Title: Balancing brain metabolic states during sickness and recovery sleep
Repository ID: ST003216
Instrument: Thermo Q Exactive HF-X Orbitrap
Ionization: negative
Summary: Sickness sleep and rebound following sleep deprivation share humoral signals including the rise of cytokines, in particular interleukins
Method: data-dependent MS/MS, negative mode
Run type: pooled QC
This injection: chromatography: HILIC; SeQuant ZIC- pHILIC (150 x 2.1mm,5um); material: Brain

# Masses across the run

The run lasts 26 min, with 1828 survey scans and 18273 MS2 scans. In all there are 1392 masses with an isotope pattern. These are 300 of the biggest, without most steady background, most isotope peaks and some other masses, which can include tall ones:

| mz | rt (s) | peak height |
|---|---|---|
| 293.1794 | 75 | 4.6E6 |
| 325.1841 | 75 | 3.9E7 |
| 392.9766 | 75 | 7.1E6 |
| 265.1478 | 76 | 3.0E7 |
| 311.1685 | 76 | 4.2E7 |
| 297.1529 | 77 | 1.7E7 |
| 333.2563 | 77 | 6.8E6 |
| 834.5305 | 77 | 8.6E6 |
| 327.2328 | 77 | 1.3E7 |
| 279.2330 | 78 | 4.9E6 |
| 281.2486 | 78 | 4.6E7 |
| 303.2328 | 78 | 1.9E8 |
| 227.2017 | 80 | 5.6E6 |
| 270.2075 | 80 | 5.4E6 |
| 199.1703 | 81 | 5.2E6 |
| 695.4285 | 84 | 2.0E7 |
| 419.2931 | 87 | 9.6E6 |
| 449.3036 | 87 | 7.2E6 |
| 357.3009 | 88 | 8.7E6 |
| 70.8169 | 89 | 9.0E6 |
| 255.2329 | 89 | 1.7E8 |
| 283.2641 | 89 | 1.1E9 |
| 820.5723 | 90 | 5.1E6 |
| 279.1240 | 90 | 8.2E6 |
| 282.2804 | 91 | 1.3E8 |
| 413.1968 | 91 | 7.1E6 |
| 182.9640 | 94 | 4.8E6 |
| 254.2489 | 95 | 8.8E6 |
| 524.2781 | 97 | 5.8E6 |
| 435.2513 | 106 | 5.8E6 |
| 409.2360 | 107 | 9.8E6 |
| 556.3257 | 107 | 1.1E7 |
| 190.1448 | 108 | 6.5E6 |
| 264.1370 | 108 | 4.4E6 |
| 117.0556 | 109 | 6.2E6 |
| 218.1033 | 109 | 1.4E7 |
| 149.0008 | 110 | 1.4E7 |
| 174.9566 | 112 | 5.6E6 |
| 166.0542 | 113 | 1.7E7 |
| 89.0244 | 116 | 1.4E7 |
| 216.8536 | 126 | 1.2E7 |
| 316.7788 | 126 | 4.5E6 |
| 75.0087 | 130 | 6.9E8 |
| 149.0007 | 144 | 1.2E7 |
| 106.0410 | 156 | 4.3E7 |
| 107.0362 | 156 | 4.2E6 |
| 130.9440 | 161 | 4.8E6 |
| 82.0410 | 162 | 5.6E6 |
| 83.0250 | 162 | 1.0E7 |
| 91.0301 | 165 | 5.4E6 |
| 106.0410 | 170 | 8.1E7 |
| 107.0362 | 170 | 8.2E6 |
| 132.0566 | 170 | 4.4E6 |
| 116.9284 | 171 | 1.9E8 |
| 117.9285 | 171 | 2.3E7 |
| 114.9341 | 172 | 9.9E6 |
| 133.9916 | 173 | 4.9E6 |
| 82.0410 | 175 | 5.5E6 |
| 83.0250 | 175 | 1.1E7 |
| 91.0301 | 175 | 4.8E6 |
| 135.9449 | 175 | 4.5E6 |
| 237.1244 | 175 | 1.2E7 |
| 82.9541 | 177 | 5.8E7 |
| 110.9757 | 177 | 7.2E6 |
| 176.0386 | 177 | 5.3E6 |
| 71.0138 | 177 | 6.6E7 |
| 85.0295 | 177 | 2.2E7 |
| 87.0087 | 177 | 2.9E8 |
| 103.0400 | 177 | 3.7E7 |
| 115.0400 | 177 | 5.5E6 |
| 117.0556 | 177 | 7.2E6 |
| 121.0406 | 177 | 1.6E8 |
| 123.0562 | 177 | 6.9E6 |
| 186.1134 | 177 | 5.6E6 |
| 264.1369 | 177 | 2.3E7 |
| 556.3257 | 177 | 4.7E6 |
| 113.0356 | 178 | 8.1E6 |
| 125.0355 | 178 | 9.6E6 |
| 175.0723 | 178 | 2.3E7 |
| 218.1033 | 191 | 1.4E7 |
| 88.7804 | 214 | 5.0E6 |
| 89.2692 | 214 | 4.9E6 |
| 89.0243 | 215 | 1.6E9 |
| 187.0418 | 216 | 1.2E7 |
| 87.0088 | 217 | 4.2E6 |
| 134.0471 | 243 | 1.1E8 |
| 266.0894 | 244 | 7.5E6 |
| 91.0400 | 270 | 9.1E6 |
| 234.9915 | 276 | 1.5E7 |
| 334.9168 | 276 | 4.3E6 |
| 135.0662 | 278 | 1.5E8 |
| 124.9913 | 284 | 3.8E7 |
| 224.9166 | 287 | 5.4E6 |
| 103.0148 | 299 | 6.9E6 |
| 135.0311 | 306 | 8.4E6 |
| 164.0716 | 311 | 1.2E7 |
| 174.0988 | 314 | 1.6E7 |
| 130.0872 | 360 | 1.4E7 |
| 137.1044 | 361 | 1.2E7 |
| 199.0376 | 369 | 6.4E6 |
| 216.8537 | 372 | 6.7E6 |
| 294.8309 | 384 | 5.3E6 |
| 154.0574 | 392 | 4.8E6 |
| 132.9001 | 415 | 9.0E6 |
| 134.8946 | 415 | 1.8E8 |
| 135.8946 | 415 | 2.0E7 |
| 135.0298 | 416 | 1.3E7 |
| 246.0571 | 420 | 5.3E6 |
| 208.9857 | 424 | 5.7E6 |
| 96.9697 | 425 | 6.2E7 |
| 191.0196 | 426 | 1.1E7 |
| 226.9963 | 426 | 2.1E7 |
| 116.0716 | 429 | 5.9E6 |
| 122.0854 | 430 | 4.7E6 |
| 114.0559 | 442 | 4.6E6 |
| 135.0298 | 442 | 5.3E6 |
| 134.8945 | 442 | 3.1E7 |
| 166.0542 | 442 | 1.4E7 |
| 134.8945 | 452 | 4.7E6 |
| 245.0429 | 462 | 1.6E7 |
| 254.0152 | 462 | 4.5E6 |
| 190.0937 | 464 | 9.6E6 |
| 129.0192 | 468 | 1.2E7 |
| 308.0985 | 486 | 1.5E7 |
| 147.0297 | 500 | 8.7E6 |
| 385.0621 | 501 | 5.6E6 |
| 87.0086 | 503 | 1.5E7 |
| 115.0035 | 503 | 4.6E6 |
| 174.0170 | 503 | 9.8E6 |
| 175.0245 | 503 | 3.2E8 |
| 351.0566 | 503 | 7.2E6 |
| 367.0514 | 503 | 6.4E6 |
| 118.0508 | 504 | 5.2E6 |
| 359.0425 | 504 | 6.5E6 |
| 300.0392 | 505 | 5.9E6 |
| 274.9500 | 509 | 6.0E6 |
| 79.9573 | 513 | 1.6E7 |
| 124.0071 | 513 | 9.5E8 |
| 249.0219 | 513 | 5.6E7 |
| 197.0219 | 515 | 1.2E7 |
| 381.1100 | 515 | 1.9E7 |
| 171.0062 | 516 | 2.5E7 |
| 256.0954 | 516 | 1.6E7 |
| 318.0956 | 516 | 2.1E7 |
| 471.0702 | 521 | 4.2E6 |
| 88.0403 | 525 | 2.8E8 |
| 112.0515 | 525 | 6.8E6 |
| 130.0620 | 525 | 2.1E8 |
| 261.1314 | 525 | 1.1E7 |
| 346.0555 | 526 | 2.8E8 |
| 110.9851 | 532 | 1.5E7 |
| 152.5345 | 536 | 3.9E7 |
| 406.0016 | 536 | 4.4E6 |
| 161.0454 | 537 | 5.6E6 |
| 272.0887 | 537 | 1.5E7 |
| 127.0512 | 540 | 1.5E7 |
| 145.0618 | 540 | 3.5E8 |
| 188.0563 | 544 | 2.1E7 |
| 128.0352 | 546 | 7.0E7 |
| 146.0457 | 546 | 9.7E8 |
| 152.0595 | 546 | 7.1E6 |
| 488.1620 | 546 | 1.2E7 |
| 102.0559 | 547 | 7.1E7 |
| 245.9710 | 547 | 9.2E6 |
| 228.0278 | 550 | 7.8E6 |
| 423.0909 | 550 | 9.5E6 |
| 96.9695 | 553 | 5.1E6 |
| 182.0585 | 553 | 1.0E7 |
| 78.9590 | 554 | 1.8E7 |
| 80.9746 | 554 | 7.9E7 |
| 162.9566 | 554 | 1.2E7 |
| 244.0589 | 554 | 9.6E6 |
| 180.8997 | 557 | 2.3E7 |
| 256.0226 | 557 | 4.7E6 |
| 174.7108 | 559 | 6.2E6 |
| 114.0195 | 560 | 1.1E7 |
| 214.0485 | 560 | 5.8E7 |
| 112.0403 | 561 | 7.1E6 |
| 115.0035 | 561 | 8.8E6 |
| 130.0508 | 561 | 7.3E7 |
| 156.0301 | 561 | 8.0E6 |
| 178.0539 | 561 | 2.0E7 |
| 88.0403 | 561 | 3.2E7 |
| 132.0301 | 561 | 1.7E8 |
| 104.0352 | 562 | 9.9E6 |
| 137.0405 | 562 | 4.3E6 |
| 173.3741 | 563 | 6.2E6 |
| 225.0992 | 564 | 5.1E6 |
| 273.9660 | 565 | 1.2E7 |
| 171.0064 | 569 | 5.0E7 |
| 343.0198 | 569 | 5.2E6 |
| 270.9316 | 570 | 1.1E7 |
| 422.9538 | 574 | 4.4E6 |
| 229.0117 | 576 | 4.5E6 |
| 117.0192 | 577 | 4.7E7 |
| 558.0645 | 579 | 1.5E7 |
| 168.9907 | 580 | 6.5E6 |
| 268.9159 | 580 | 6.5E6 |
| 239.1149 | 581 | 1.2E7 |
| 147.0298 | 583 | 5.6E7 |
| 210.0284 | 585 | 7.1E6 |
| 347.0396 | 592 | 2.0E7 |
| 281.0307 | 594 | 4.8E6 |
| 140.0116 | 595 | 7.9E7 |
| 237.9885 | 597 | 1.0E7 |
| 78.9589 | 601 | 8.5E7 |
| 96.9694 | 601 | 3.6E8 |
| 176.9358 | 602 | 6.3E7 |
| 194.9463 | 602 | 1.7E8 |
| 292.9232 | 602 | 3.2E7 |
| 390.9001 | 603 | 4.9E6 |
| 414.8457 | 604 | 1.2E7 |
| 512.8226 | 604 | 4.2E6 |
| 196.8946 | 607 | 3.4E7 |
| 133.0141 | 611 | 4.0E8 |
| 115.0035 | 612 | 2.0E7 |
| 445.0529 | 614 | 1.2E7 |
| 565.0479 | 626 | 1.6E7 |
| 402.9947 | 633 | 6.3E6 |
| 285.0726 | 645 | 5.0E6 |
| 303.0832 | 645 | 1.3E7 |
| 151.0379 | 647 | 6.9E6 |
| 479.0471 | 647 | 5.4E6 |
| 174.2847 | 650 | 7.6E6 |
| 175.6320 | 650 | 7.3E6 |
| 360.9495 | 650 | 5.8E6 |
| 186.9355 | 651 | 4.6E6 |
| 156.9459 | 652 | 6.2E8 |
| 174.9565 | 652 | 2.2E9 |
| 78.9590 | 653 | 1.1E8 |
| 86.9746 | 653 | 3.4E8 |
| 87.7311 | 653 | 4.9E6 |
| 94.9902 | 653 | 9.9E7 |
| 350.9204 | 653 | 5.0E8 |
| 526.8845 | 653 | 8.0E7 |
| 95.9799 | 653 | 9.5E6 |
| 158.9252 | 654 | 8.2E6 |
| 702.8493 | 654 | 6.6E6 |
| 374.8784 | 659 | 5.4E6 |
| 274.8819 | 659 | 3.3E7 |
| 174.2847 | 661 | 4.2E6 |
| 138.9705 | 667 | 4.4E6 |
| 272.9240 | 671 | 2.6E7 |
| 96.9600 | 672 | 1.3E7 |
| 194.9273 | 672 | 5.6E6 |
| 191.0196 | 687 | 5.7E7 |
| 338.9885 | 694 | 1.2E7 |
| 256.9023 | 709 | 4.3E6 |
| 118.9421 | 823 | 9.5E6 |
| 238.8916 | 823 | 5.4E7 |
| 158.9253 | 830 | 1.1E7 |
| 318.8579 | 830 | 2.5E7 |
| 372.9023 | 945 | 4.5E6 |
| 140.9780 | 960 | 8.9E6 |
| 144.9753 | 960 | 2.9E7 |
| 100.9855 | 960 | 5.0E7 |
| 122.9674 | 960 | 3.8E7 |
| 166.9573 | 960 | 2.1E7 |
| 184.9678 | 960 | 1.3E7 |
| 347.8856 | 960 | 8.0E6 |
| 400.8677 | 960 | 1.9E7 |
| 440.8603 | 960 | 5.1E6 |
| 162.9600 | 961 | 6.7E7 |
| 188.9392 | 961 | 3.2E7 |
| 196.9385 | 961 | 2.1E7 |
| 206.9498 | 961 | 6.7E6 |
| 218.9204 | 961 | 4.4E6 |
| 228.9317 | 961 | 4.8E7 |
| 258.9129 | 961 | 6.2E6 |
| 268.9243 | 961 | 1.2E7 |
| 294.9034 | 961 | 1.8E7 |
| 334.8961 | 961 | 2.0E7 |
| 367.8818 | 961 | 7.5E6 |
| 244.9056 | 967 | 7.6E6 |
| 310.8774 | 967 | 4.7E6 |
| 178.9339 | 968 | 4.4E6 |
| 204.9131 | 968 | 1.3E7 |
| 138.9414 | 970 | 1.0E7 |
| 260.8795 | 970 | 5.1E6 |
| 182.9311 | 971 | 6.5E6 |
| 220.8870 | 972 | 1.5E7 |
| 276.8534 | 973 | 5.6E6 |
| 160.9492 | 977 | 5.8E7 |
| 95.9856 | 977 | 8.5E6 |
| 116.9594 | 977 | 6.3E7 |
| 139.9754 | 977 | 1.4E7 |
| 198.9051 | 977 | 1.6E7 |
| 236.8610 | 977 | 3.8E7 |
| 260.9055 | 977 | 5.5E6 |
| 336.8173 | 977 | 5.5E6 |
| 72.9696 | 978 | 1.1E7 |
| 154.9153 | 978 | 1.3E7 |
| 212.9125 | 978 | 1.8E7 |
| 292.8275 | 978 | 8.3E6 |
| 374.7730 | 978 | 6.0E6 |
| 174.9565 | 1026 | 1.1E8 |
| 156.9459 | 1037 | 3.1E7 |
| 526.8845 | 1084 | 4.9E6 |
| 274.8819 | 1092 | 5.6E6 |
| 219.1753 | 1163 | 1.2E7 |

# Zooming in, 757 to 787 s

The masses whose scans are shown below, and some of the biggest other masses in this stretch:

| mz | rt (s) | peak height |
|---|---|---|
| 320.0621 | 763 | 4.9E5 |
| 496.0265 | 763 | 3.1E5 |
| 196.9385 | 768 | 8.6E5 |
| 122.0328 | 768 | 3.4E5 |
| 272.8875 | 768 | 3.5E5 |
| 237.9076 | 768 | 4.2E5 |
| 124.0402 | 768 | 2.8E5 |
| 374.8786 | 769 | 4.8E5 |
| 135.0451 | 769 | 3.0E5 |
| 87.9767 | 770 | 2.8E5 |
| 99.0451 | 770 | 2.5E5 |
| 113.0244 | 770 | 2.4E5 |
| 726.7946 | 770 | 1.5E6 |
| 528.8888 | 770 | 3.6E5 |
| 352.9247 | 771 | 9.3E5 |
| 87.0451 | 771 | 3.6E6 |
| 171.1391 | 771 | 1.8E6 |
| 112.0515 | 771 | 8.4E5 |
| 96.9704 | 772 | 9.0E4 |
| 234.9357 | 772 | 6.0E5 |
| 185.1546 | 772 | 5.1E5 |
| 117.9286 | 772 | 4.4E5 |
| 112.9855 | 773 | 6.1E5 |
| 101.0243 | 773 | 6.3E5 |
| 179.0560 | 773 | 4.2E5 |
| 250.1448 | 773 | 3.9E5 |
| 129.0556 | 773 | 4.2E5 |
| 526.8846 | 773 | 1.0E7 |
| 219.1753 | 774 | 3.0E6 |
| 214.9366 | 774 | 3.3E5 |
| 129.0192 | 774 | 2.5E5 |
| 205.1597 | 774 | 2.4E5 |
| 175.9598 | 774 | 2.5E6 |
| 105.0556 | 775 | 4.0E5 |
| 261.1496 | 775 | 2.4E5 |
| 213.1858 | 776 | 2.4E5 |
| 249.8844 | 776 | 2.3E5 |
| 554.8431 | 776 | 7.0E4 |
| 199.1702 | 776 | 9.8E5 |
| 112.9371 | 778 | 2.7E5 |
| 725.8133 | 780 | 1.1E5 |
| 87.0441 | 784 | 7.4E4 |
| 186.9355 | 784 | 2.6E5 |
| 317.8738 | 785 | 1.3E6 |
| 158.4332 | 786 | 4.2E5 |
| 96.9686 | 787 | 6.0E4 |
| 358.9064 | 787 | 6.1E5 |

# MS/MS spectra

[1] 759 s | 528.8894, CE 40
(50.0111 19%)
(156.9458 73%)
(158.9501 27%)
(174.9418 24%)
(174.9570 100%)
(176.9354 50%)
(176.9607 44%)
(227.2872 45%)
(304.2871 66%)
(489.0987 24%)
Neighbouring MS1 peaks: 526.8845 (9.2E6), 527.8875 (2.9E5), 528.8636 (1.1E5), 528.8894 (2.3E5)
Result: Reads as inorganic or metal-containing ion.

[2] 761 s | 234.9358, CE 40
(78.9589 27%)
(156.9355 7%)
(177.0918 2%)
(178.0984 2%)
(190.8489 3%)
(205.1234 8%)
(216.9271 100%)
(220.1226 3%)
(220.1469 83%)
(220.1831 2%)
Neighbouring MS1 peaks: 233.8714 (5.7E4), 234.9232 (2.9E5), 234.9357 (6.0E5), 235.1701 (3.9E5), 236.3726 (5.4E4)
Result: Reads as inorganic or metal-containing ion. The spectrum may be mixed.

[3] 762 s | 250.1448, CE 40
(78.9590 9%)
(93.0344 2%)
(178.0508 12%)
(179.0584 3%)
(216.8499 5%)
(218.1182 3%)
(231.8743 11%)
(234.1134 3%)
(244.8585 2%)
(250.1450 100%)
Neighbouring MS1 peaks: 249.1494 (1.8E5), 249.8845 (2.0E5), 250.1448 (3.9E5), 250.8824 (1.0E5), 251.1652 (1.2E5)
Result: Precursor loses CH4O to 218.1182.

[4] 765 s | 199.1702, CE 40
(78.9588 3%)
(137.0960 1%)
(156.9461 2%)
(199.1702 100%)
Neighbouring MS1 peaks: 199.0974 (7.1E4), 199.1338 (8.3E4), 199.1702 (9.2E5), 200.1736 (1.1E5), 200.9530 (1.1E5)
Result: Likely formula C12H24O2 ([M-H]-, ion C12H23O2-).

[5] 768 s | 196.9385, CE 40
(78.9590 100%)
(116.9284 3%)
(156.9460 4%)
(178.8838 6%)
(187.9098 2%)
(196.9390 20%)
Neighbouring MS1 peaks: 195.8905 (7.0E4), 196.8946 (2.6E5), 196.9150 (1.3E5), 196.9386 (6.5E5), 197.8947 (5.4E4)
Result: [M+Na-2H]- of CH6O6P2, probably Medronic acid, O=P(O)(O)CP(=O)(O)O. Another ion of the same compound would help confirm this.
Fragment ions:
- 196.9390 CH4NaO6P2- (precursor)
- 78.9590 O3P- metaphosphate

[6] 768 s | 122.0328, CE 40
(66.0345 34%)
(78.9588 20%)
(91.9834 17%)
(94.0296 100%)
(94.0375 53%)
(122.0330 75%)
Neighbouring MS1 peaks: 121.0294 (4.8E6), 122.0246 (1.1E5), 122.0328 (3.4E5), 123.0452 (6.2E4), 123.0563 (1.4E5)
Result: Precursor loses CO to 94.0375.

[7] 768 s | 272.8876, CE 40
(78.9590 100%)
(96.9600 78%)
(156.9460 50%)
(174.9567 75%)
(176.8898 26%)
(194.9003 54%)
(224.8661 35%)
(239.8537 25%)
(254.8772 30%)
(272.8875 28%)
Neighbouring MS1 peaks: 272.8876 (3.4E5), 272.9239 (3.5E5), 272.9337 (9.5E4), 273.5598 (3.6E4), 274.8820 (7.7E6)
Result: Reads as inorganic or metal-containing ion. The spectrum may be mixed.

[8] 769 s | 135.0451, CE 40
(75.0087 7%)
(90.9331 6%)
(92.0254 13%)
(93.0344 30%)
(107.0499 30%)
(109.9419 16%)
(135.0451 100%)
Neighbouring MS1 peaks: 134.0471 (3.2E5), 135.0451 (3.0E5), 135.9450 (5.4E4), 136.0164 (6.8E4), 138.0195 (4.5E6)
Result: Likely formula C8H8O2 ([M-H]-, ion C8H7O2-).
Chance of each structure for C8H8O2 [M-H]-:
- Phenylacetic acid, O=C(O)Cc1ccccc1: 0.14
- 2-Hydroxyacetophenone, O=C(CO)c1ccccc1: 0.14
- 2'-Hydroxyacetophenone, CC(=O)c1ccccc1O: 0.06
- 3-Hydroxyacetophenone, CC(=O)c1cccc(O)c1: 0.04
- Methyl benzoate, COC(=O)c1ccccc1: 0.03
- other: 0.59
Fragment ions:
- 135.0451 C8H7O2- (precursor)
- 107.0499 C7H7O-
- 93.0344 C6H5O-

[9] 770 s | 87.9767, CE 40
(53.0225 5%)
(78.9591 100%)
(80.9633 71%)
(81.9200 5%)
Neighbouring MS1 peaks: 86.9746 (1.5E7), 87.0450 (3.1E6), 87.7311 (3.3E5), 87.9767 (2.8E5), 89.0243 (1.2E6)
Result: Reads as inorganic or metal-containing ion. The spectrum may be mixed.

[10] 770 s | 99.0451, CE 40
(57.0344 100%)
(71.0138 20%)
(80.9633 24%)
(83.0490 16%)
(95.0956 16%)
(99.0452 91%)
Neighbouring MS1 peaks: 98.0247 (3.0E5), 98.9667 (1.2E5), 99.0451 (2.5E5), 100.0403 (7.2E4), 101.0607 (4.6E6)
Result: Likely formula C5H8O2 ([M-H]-, ion C5H7O2-).
Chance of each structure for C5H8O2 [M-H]-:
- penta-1,4-diene-2,4-diol, C=C(O)CC(=C)O: 0.25
- Cyclobutanecarboxylic acid, O=C(O)C1CCC1: 0.14
- Allyl acetate, C=CCOC(C)=O: 0.03
- other: 0.58
Fragment ions:
- 99.0452 C5H7O2- (precursor)
- 71.0138 C3H3O2-
- 57.0344 C3H5O-

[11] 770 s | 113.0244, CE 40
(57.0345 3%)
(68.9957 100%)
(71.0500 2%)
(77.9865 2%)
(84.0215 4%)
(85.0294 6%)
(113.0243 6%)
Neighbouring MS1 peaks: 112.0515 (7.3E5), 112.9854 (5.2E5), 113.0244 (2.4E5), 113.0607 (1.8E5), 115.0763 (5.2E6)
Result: Likely formula C5H6O3 ([M-H]-, ion C5H5O3-). Some main peaks are unassigned, so the spectrum may be mixed. The spectrum may be mixed.

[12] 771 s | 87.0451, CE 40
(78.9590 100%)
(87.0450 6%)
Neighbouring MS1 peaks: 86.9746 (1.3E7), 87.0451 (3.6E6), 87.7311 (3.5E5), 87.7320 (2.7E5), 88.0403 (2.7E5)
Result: Ion formula probably C4H7O2-. Some main peaks are unassigned, so the spectrum may be mixed. The spectrum may be mixed.

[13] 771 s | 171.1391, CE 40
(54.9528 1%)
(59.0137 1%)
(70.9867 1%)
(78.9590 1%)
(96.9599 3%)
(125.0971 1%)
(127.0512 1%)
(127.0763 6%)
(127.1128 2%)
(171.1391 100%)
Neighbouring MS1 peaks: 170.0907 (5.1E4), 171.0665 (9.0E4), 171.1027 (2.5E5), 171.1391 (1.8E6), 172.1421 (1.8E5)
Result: Likely formula C10H20O2 ([M-H]-, ion C10H19O2-).
Fragment ions:
- 171.1391 C10H19O2- (precursor)
- 127.1128 C8H15O-
- 127.0763 C7H11O2-
- 125.0971 C8H13O-
- 59.0137 C2H3O2-

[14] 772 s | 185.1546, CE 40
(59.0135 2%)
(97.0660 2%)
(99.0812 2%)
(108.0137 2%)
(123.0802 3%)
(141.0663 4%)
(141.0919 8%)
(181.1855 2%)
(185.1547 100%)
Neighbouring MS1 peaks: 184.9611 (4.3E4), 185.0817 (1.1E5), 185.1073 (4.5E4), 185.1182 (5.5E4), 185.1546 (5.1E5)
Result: Likely formula C11H22O2 ([M-H]-, ion C11H21O2-).
Fragment ions:
- 185.1547 C11H21O2- (precursor)
- 141.0919 C8H13O2-
- 99.0812 C6H11O-
- 97.0660 C6H9O-
- 59.0135 C2H3O2-

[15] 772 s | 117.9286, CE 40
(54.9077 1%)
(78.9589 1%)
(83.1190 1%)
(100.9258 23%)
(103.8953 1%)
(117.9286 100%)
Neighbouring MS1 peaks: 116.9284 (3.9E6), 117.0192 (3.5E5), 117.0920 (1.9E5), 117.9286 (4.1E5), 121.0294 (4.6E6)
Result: Reads as inorganic or metal-containing ion.

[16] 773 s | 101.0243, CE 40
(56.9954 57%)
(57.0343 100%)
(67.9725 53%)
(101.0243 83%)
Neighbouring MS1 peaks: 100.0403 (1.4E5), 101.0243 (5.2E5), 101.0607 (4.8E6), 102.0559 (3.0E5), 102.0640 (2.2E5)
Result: Composition C4H5O3-; not identified further. The spectrum may be mixed.

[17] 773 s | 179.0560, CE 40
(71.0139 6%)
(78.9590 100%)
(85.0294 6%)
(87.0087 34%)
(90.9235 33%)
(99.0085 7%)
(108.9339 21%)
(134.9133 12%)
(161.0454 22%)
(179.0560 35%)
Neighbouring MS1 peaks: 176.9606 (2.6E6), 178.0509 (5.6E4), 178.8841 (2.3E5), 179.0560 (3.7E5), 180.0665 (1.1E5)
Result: Composition C6H11O6-; not identified further. Some main peaks are unassigned, so the spectrum may be mixed.

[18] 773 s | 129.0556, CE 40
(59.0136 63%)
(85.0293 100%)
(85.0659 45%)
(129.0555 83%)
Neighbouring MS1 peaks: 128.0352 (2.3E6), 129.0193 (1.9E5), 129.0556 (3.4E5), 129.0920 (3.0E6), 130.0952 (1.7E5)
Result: Composition C6H9O3-; not identified further.
Fragment ions:
- 129.0555 C6H9O3- (precursor)
- 85.0659 C5H9O-
- 85.0293 C4H5O2-
- 59.0136 C2H3O2-

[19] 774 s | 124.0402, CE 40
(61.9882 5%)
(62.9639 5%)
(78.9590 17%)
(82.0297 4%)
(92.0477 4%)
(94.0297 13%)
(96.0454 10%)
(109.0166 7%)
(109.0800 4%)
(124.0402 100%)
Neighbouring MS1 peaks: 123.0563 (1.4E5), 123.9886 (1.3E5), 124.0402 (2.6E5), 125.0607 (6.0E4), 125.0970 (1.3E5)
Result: Composition C6H6NO2-; not identified further.

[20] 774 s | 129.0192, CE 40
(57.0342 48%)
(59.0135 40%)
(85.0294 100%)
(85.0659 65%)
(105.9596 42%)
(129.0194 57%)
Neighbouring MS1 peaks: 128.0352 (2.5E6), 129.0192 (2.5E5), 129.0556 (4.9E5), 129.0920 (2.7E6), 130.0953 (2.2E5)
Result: Composition C5H5O4-; not identified further.
Fragment ions:
- 129.0194 C5H5O4- (precursor)
- 85.0294 C4H5O2-
- 59.0135 C2H3O2-
- 57.0342 C3H5O-

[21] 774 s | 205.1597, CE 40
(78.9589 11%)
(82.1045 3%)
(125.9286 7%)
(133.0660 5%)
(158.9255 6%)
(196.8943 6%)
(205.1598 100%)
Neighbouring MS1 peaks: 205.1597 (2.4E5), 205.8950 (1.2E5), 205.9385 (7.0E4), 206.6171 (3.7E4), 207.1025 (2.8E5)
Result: Likely formula C14H22O ([M-H]-, ion C14H21O-).

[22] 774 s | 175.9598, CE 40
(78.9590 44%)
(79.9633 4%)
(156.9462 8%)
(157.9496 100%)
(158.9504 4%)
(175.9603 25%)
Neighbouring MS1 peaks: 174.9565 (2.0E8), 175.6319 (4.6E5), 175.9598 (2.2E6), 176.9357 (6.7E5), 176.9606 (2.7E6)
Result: Reads as inorganic or metal-containing ion.

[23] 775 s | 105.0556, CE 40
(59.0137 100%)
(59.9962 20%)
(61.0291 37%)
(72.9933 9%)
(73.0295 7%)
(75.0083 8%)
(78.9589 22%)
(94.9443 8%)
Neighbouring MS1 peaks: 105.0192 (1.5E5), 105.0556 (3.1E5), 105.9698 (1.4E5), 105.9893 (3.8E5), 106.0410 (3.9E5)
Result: Tentatively Diethylene glycol, OCCOCCO or a related isomer (C4H10O3, [M-H]-).
Chance of each structure for C4H10O3 [M-H]-:
- Diethylene glycol, OCCOCCO: 0.49
- other: 0.51
Fragment ions:
- 75.0083 C2H3O3-
- 73.0295 C3H5O2-
- 61.0291 C2H5O2-
- 59.0137 C2H3O2-

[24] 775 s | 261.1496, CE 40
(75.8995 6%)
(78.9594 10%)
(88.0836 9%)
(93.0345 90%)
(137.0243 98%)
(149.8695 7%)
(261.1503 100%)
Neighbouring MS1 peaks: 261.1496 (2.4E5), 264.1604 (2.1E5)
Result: [M-H]- of C16H22O3; best candidate, uncertain: Homosalate, CC1CC(OC(=O)c2ccccc2O)CC(C)(C)C1.
Chance of each structure for C16H22O3 [M-H]-:
- Homosalate, CC1CC(OC(=O)c2ccccc2O)CC(C)(C)C1: 0.53
- 2-(3,3,5-trimethylcyclohexyl)oxybenzoic acid, CC1CC(Oc2ccccc2C(=O)O)CC(C)(C)C1: 0.10
- 2-(3,4,5-trimethylcyclohexyl)oxybenzoic acid, CC1CC(Oc2ccccc2C(=O)O)CC(C)C1C: 0.05
- other: 0.32
Fragment ions:
- 261.1503 C16H21O3- (precursor)
- 137.0243 C7H5O3-
- 93.0345 C6H5O-

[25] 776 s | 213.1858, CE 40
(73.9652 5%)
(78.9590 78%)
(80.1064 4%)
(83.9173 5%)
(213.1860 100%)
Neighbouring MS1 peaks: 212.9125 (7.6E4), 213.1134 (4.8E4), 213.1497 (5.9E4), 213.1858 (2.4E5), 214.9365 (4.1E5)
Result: Composition C13H25O2-; not identified further.

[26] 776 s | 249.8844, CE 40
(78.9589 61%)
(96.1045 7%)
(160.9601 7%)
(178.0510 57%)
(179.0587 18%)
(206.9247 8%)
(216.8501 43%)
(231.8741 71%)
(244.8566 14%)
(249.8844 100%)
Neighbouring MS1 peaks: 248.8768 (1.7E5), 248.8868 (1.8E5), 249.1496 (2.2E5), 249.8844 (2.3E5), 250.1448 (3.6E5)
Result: Reads as inorganic or metal-containing ion. The spectrum may be mixed.

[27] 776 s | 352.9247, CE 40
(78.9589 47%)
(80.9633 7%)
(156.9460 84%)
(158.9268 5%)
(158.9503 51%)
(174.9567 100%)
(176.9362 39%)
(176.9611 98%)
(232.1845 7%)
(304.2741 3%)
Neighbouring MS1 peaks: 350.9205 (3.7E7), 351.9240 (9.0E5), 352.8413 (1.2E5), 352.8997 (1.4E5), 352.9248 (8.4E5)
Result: Reads as inorganic or metal-containing ion.

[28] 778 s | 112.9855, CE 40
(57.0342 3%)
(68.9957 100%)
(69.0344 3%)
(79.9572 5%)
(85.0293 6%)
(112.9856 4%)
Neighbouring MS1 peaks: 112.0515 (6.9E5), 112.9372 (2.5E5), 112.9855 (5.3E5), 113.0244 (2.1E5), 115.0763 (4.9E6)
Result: Tentatively Trifluoroacetic acid, O=C(O)C(F)(F)F or a related isomer (C2HF3O2, [M-H]-). The spectrum may be mixed.
Chance of each structure for C2HF3O2 [M-H]-:
- Trifluoroacetic acid, O=C(O)C(F)(F)F: 0.49
- other: 0.51
Fragment ions:
- 112.9856 C2F3O2- (precursor)
- 68.9957 CF3-

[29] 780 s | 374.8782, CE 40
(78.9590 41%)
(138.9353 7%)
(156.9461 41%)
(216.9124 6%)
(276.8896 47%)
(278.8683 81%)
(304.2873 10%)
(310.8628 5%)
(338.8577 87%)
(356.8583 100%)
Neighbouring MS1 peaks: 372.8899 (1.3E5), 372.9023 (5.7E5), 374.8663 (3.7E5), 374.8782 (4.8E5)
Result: Reads as inorganic or metal-containing ion.

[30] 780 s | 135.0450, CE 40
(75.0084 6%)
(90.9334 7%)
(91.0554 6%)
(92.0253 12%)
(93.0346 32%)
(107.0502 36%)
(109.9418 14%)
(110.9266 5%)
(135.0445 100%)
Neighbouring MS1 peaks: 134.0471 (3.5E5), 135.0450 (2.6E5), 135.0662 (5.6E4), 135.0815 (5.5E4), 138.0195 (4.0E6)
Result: Likely formula C8H8O2 ([M-H]-, ion C8H7O2-).
Chance of each structure for C8H8O2 [M-H]-:
- Phenylacetic acid, O=C(O)Cc1ccccc1: 0.14
- 2-Hydroxyacetophenone, O=C(CO)c1ccccc1: 0.14
- 2'-Hydroxyacetophenone, CC(=O)c1ccccc1O: 0.06
- 3-Hydroxyacetophenone, CC(=O)c1cccc(O)c1: 0.04
- Methyl benzoate, COC(=O)c1ccccc1: 0.03
- other: 0.59
Fragment ions:
- 135.0445 C8H7O2- (precursor)
- 107.0502 C7H7O-
- 93.0346 C6H5O-
- 91.0554 C7H7-

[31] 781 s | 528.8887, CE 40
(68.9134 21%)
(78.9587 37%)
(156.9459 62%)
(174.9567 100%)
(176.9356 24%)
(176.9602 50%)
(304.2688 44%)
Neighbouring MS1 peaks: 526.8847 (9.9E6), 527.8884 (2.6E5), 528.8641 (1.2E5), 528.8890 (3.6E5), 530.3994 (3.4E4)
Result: Reads as inorganic or metal-containing ion.

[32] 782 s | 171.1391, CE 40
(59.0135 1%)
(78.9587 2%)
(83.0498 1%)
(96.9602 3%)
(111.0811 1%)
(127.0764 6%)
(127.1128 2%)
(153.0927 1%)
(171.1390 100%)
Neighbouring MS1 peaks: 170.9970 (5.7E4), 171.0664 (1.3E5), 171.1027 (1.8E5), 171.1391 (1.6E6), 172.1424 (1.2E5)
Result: Likely formula C10H20O2 ([M-H]-, ion C10H19O2-).
Fragment ions:
- 171.1390 C10H19O2- (precursor)
- 127.1128 C8H15O-
- 127.0764 C7H11O2-
- 111.0811 C7H11O-
- 83.0498 C5H7O-
- 59.0135 C2H3O2-

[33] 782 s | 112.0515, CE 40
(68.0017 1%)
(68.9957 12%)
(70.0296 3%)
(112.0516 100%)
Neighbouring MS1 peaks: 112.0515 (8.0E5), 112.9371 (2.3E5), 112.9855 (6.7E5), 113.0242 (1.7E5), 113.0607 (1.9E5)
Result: Composition C4H6N3O-; not identified further.

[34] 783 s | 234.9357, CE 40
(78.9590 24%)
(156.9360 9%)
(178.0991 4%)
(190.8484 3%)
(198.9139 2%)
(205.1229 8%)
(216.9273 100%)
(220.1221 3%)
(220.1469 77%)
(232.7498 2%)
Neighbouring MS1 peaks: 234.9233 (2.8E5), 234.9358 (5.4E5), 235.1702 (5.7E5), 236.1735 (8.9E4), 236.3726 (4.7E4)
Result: Reads as inorganic or metal-containing ion. The spectrum may be mixed.

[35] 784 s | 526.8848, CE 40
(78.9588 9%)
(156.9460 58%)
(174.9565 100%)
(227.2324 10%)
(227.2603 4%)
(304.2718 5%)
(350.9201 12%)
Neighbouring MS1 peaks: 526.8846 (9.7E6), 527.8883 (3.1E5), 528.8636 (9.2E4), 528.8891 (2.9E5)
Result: Reads as inorganic or metal-containing ion.

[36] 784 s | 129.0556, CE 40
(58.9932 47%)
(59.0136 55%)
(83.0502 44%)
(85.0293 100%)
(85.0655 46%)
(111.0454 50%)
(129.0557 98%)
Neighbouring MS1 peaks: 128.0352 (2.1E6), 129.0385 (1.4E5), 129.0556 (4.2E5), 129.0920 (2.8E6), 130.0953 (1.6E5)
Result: Composition C6H9O3-; not identified further.
Fragment ions:
- 129.0557 C6H9O3- (precursor)
- 111.0454 C6H7O2-
- 85.0655 C5H9O-
- 85.0293 C4H5O2-
- 83.0502 C5H7O-
- 59.0136 C2H3O2-

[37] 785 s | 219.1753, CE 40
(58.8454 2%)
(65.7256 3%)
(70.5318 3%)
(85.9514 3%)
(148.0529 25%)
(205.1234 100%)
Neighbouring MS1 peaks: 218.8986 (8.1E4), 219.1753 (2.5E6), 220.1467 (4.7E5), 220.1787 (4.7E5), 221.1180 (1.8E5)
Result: Ion formula probably C15H23O-. A better scan would help confirm this. Some main peaks are unassigned, so the spectrum may be mixed.

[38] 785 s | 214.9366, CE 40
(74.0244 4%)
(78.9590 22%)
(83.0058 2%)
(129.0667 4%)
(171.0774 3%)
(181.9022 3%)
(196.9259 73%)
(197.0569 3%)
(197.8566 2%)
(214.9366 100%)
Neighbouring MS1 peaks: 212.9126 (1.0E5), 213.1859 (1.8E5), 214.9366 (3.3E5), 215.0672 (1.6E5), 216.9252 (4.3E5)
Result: Reads as inorganic or metal-containing ion.

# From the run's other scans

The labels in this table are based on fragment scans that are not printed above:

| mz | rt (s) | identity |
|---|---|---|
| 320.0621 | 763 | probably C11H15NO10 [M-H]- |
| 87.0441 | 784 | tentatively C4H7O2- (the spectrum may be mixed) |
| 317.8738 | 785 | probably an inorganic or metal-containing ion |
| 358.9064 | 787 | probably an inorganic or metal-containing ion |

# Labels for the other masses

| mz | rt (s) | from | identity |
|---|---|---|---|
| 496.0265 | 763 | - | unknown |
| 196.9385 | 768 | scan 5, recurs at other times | likely Medronic acid, CH6O6P2 [M+Na-2H]- (perhaps background, or a peak's tail) |
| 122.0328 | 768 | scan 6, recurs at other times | unknown (perhaps background, or a peak's tail) |
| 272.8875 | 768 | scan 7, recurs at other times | probably an inorganic or metal-containing ion (perhaps background, or a peak's tail) |
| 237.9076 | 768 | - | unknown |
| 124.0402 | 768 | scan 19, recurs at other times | probably C6H6NO2- (perhaps background, or a peak's tail) |
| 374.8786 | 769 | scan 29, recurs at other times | probably an inorganic or metal-containing ion (perhaps background, or a peak's tail) |
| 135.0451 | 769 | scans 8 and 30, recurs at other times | probably C8H8O2 [M-H]- (perhaps background, or a peak's tail) |
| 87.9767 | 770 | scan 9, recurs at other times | probably an inorganic or metal-containing ion (perhaps background, or a peak's tail) |
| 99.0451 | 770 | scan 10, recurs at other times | probably C5H8O2 [M-H]- (perhaps background, or a peak's tail) |
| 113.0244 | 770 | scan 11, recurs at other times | probably C5H6O3 [M-H]- (the spectrum may be mixed) (perhaps background, or a peak's tail) |
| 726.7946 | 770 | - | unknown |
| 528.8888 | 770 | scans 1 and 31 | probably an inorganic or metal-containing ion |
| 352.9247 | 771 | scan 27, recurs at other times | probably an inorganic or metal-containing ion (perhaps background, or a peak's tail) |
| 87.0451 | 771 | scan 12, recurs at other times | tentatively C4H7O2- (the spectrum may be mixed) (perhaps background, or a peak's tail) |
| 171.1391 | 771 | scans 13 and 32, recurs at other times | probably C10H20O2 [M-H]- (perhaps background, or a peak's tail) |
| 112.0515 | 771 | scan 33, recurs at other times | probably C4H6N3O- (perhaps background, or a peak's tail) |
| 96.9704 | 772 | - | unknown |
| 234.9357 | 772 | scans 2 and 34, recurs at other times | probably an inorganic or metal-containing ion (perhaps background, or a peak's tail) |
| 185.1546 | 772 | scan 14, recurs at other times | probably C11H22O2 [M-H]- (perhaps background, or a peak's tail) |
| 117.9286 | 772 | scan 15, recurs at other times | probably an inorganic or metal-containing ion (perhaps background, or a peak's tail) |
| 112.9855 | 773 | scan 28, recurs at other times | tentatively Trifluoroacetic acid or an isomer, C2HF3O2 [M-H]- (the spectrum may be mixed), usually a lab contaminant (perhaps background, or a peak's tail) |
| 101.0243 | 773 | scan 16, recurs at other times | probably C4H5O3- (the spectrum may be mixed) (perhaps background, or a peak's tail) |
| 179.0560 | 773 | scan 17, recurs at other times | probably C6H11O6- (the spectrum may be mixed) (perhaps background, or a peak's tail) |
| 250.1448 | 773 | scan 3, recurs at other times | unknown (perhaps background, or a peak's tail) |
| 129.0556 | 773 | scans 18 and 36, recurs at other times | C6H9O3- (perhaps background, or a peak's tail) |
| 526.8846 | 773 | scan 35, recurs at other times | probably an inorganic or metal-containing ion (perhaps background, or a peak's tail) |
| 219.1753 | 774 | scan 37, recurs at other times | tentatively C15H23O- (the spectrum may be mixed) (perhaps background, or a peak's tail) |
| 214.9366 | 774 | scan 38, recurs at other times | probably an inorganic or metal-containing ion (perhaps background, or a peak's tail) |
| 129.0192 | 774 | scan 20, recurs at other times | C5H5O4- (perhaps background, or a peak's tail) |
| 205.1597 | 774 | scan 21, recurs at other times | probably C14H22O [M-H]- (perhaps background, or a peak's tail) |
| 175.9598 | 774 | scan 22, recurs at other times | probably an inorganic or metal-containing ion (perhaps background, or a peak's tail) |
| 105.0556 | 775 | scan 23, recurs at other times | tentatively Diethylene glycol or an isomer, C4H10O3 [M-H]-, usually a lab contaminant (perhaps background, or a peak's tail) |
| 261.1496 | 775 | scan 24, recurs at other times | tentatively Homosalate, C16H22O3 [M-H]-, usually a lab contaminant (perhaps background, or a peak's tail) |
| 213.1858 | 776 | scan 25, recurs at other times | probably C13H25O2- (perhaps background, or a peak's tail) |
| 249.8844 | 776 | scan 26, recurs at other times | probably an inorganic or metal-containing ion (perhaps background, or a peak's tail) |
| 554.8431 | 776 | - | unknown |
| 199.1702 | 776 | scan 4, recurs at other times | probably C12H24O2 [M-H]- (perhaps background, or a peak's tail) |
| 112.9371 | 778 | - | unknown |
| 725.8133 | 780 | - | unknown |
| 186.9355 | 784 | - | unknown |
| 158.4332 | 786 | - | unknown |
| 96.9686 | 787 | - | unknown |